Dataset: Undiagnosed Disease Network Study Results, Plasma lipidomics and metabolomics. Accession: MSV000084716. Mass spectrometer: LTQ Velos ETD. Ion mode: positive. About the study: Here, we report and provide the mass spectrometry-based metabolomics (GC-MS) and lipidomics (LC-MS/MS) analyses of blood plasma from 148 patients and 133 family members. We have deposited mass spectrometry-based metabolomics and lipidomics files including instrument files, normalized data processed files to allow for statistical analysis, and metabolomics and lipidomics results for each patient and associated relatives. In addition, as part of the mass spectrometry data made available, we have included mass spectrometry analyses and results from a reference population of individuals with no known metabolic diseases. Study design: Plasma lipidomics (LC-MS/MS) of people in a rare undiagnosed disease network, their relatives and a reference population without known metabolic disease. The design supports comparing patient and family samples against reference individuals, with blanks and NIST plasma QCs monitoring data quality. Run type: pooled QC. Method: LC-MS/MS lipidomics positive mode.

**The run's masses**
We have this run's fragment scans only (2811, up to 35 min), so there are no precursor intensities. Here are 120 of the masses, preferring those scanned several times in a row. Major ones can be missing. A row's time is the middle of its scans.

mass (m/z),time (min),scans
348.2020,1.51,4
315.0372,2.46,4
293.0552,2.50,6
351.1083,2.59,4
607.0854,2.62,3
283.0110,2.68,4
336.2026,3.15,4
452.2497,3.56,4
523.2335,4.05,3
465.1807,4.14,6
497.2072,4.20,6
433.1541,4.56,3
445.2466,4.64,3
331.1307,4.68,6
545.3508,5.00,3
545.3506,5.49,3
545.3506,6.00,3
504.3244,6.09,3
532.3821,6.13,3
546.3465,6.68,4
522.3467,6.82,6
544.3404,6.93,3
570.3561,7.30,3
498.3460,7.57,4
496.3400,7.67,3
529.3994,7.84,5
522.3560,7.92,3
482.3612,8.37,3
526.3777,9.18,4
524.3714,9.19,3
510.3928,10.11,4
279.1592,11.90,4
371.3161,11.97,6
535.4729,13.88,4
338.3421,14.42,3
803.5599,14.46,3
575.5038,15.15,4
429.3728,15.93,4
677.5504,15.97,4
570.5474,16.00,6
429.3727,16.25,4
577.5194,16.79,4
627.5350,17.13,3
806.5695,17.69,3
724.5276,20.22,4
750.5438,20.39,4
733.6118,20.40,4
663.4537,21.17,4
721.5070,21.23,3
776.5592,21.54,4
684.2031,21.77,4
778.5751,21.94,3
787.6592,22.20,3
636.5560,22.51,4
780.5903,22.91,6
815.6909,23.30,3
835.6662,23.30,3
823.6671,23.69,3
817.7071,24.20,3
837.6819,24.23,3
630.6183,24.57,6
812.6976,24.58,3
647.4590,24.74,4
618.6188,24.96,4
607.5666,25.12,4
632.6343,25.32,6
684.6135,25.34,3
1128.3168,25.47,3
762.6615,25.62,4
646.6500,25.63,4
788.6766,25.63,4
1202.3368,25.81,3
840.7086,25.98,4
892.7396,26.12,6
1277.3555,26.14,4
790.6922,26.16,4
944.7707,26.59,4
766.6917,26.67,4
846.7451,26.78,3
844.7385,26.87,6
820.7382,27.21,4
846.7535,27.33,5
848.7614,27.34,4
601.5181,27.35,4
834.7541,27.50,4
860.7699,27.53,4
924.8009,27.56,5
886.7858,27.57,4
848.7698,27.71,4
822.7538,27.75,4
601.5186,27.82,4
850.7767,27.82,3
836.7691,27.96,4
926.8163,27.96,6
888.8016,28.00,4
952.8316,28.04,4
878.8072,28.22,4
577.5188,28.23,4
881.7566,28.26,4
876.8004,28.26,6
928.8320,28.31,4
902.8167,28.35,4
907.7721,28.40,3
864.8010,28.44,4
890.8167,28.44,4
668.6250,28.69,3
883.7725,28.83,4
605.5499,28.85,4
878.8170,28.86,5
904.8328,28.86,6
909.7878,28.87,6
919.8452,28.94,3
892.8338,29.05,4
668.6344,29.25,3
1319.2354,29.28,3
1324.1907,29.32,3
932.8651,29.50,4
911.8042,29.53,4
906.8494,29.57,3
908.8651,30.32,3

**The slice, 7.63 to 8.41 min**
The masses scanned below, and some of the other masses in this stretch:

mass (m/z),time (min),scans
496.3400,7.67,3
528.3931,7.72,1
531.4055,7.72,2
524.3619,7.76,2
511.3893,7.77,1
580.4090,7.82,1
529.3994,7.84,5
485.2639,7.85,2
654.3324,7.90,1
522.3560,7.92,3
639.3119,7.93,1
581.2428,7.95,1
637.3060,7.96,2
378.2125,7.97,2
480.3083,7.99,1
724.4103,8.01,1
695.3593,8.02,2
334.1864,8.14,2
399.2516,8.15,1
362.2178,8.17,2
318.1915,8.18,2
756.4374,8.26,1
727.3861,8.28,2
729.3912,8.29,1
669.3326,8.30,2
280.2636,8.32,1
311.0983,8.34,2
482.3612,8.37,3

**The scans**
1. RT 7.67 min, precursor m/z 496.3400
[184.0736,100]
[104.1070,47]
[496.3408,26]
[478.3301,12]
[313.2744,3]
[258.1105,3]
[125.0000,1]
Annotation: lysophosphatidylcholine; LPC 16:0; C24H50NO7P; [M+H]+.
Peak assignments:
- 496.3408 = C24H51NO7P+ (precursor)
- 478.3301 = C24H49NO6P+ (H2O lost)
- 184.0736 = C5H15NO4P+
- 104.1070 = C5H14NO+

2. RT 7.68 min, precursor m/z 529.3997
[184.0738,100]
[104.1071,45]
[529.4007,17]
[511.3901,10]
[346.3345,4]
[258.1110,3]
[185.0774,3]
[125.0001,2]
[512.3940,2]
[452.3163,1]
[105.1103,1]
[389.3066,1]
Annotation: Precursor ion composition C32H53N2O4+; no structure assigned.
Peak assignments:
- 529.4007 = C32H53N2O4+ (precursor)
- 511.3901 = C32H51N2O3+ (H2O lost)
- 104.1071 = C5H14NO+

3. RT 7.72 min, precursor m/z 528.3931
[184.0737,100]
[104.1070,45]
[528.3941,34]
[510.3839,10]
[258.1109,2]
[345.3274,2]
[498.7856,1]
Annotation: Candidate ion formulas, none certain: C28H55N3O4P+, score 0.13. Fragments with one fitting formula: 104.1070 C5H14NO+. Commonly read as 104.1070 (choline), though other structures fit.

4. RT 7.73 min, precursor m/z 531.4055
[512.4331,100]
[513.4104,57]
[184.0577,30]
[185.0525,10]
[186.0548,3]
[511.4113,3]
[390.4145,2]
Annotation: Best ion formula, uncertain: C33H55O5+. A better scan would help confirm this. Some main peaks are unassigned, so the spectrum may be mixed.

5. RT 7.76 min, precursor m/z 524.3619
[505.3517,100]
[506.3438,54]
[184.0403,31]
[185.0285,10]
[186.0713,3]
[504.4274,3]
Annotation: Composition C26H53NO7P+; not identified further. (p = 0.91) Class: Glycerophospholipids. The selected precursor is its M+2 isotope peak.

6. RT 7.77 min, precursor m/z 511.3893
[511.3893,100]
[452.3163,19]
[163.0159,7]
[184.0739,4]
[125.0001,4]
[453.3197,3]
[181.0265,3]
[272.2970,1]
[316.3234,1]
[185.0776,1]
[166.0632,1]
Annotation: Best ion formula, uncertain: C32H51N2O3+. Another ion of the same compound would help confirm this.

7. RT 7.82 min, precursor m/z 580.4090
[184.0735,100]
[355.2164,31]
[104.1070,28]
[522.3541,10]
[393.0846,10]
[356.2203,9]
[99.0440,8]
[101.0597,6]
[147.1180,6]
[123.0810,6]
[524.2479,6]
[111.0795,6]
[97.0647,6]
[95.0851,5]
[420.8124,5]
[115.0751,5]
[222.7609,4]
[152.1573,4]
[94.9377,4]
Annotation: Best ion formula, uncertain: C28H59N3O7P+. A better scan would help confirm this. (p = 0.72).
Peak assignments:
- 522.3541 = C26H53NO7P+ (C2H6N2 lost)
- 184.0735 = C5H15NO4P+
- 123.0810 = C8H11O+
- 115.0751 = C6H11O2+
- 104.1070 = C5H14NO+
- 101.0597 = C5H9O2+
- 99.0440 = C5H7O2+
- 97.0647 = C6H9O+
- 95.0851 = C7H11+

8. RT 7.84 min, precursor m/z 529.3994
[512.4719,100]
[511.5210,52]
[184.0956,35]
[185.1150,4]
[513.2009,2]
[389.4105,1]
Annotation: Best ion formula, uncertain: C32H53N2O4+. A better scan would help confirm this. Some main peaks are unassigned, so the spectrum may be mixed.

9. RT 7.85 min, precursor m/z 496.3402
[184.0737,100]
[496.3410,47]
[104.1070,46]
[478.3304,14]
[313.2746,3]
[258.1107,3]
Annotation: LPC 16:0, C24H50NO7P, [M+H]+; lysophosphatidylcholine by its class-specific fragments.
Peak assignments:
- 496.3410 = C24H51NO7P+ (precursor)
- 478.3304 = C24H49NO6P+ (H2O lost)
- 184.0737 = C5H15NO4P+
- 104.1070 = C5H14NO+

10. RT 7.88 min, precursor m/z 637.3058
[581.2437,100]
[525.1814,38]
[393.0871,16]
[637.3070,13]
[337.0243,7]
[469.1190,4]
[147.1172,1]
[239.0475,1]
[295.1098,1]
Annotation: Best ion formula, uncertain: C33H51O8P2+. Another ion of the same compound would help confirm this. (p = 0.68).
Peak assignments:
- 637.3070 = C33H51O8P2+ (precursor)
- 581.2437 = C29H43O8P2+ (C4H8 lost)
- 525.1814 = C25H35O8P2+
- 469.1190 = C21H27O8P2+
- 393.0871 = C15H23O8P2+
- 337.0243 = C11H15O8P2+

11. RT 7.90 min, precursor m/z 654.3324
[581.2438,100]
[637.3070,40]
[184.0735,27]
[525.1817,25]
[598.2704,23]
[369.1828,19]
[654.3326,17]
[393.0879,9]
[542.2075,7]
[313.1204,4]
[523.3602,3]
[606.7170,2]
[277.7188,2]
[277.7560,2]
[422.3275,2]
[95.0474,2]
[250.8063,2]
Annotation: Best ion formula, uncertain: C33H54NO8P2+. (p = 0.58).
Peak assignments:
- 654.3326 = C33H54NO8P2+ (precursor)
- 637.3070 = C33H51O8P2+ (NH3 lost)
- 598.2704 = C29H46NO8P2+ (C4H8 lost)
- 581.2438 = C29H43O8P2+ (C4H11N lost)
- 542.2075 = C25H38NO8P2+
- 525.1817 = C25H35O8P2+
- 393.0879 = C15H23O8P2+
- 369.1828 = C19H30O5P+
- 313.1204 = C15H22O5P+
- 184.0735 = C5H15NO4P+

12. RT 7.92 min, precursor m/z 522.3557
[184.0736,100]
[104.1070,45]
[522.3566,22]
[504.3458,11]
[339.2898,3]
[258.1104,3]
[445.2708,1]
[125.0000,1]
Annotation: LPC 18:1, C26H52NO7P, [M+H]+; lysophosphatidylcholine by its class-specific fragments.
Peak assignments:
- 522.3566 = C26H53NO7P+ (precursor)
- 504.3458 = C26H51NO6P+ (H2O lost)
- 184.0736 = C5H15NO4P+
- 104.1070 = C5H14NO+

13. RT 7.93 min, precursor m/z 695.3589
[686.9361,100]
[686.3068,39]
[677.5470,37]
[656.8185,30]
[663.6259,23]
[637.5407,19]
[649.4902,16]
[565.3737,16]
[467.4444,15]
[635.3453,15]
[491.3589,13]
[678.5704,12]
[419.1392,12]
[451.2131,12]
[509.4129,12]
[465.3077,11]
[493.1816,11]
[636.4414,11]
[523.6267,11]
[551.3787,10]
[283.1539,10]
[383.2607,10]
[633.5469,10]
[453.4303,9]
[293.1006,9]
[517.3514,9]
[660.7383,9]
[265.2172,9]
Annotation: Best ion formula, uncertain: C35H57N2O8P2+. Another ion of the same compound would help confirm this. Some main peaks are unassigned, so the spectrum may be mixed.

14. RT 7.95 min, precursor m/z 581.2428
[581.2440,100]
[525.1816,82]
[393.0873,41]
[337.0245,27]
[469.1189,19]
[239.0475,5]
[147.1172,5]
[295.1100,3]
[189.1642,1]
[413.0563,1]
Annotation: Candidate ion formulas, none certain: C29H43O8P2+, score 0.21. Precursor loses C4H8 to 525.1816. Fragments with one fitting formula: 147.1172 C11H15+.

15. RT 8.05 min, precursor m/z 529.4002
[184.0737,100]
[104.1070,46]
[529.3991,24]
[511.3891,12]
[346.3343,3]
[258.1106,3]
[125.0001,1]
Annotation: The ion is best explained as C32H53N2O4+.
Peak assignments:
- 529.3991 = C32H53N2O4+ (precursor)
- 511.3891 = C32H51N2O3+ (H2O lost)
- 104.1070 = C5H14NO+

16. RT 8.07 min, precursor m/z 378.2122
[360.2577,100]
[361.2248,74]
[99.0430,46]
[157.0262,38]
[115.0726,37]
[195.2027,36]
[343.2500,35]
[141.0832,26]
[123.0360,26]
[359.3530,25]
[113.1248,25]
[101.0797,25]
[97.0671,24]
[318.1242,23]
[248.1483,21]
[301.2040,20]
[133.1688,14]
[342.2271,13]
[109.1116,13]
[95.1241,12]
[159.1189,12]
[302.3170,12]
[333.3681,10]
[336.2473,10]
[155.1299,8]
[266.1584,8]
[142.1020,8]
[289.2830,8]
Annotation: Best ion formula, uncertain: C17H32NO8+. The call may need more than this one scan. Some main peaks are unassigned, so the spectrum may be mixed.

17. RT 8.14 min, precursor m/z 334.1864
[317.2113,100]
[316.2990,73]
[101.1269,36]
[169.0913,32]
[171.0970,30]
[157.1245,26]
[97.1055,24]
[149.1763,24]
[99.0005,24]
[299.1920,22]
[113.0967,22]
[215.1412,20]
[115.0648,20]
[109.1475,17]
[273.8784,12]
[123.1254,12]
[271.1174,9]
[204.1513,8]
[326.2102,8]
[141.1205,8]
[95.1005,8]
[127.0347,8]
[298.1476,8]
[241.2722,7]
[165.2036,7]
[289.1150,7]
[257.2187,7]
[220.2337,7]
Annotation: Best ion formula, uncertain: C15H28NO7+. A better scan would help confirm this. Some main peaks are unassigned, so the spectrum may be mixed.

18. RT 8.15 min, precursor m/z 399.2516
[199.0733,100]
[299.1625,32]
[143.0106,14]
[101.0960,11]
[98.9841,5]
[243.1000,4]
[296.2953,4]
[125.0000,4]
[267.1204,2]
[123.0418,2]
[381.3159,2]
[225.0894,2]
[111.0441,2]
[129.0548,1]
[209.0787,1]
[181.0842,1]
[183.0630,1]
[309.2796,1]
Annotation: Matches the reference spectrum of Tri(butoxyethyl)phosphate. Formula C18H39O7P, ion [M+H]+, structure CCCCOCCOP(=O)(OCCOCCCC)OCCOCCCC.
Peak assignments:
- 299.1625 = C12H28O6P+ (piece *OP(=O)(OCCOCCCC)OCCOCCCC)
- 243.1000 = C8H20O6P+
- 225.0894 = C8H18O5P+
- 199.0733 = C6H16O5P+
- 143.0106 = C2H8O5P+
- 125.0000 = C2H6O4P+
- 101.0960 = C6H13O+ (piece *CCOCCCC)
- 98.9841 = H4O4P+

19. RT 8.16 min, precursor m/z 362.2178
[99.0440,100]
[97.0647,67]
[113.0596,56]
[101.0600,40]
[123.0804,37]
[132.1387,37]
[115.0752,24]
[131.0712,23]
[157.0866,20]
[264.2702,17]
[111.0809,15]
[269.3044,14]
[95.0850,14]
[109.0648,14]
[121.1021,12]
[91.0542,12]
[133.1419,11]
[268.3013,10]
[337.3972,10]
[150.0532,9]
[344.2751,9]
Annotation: Composition C17H32NO7+; not identified further. (p = 0.97).
Peak assignments:
- 157.0866 = C8H13O3+
- 131.0712 = C6H11O3+
- 123.0804 = C8H11O+
- 121.1021 = C9H13+
- 115.0752 = C6H11O2+
- 113.0596 = C6H9O2+
- 111.0809 = C7H11O+
- 109.0648 = C7H9O+
- 101.0600 = C5H9O2+
- 99.0440 = C5H7O2+
- 97.0647 = C6H9O+
- 95.0850 = C7H11+
- 91.0542 = C7H7+

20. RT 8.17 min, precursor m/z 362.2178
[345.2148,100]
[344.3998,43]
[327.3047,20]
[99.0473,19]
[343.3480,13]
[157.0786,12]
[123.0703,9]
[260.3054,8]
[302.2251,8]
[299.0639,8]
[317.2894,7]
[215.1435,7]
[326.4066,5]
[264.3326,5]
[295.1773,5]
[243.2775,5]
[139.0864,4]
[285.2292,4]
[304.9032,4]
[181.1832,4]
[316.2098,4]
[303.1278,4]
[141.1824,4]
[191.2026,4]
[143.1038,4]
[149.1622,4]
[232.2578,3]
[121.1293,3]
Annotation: Composition C17H32NO7+; not identified further. A better scan would help confirm this.

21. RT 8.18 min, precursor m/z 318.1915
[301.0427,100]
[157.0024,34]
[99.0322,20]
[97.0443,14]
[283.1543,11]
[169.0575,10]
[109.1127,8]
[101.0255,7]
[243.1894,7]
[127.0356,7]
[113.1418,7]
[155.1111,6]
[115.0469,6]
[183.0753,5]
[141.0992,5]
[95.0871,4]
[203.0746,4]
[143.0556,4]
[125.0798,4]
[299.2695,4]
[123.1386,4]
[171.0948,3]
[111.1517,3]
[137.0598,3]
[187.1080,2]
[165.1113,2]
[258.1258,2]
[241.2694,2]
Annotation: Composition C15H28NO6+; not identified further. A better scan would help confirm this. Some main peaks are unassigned, so the spectrum may be mixed.

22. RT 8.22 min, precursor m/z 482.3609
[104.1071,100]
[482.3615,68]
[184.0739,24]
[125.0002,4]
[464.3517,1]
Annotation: Likely the lipid LPC O-16:0 (C24H52NO6P, [M+H]+). (p = 0.84).
Peak assignments:
- 482.3615 = C24H53NO6P+ (precursor)
- 184.0739 = C5H15NO4P+
- 125.0002 = C2H6O4P+
- 104.1071 = C5H14NO+

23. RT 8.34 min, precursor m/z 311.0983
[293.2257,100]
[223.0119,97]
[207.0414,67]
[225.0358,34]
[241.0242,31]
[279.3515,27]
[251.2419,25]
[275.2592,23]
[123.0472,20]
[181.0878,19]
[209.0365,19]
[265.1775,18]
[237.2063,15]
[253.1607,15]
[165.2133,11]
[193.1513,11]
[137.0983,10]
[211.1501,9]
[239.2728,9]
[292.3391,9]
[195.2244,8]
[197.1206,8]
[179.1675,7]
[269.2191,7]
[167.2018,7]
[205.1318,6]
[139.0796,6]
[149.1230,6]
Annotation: Likely siloxane background ion. A better scan would help confirm this. (p = 0.93)

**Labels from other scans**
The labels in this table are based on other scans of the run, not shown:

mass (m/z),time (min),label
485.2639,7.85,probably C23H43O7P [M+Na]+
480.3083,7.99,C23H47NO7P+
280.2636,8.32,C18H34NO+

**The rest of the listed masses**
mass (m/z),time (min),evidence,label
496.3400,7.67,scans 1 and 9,"LPC 16:0, C24H50NO7P [M+H]+"
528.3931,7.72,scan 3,unlabelled
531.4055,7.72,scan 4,tentatively C33H55O5+ (the spectrum may be mixed)
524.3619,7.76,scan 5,perhaps an isotope peak of C26H53NO7P+
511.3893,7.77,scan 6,tentatively C32H51N2O3+
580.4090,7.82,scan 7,tentatively C28H59N3O7P+
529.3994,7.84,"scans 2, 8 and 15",C32H53N2O4+
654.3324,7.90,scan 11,tentatively C33H54NO8P2+
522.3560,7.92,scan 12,"LPC 18:1, C26H52NO7P [M+H]+"
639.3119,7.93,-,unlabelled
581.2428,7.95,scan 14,unlabelled
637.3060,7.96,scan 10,tentatively C33H51O8P2+
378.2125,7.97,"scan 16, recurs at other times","tentatively C17H32NO8+ (the spectrum may be mixed) (perhaps background, or a peak's tail)"
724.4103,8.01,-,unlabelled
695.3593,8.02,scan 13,tentatively C35H57N2O8P2+ (the spectrum may be mixed)
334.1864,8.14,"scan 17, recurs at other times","tentatively C15H28NO7+ (the spectrum may be mixed) (perhaps background, or a peak's tail)"
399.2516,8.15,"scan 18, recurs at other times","putatively Tri(butoxyethyl)phosphate, C18H39O7P [M+H]+, usually a lab contaminant (perhaps background, or a peak's tail)"
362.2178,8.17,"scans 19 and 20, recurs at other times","C17H32NO7+ (perhaps background, or a peak's tail)"
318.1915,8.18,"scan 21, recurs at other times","probably C15H28NO6+ (the spectrum may be mixed) (perhaps background, or a peak's tail)"
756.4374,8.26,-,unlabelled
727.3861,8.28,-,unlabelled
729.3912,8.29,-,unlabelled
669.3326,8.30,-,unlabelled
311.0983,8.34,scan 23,probably a siloxane background ion
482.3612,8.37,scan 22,"likely LPC O-16:0, C24H52NO6P [M+H]+"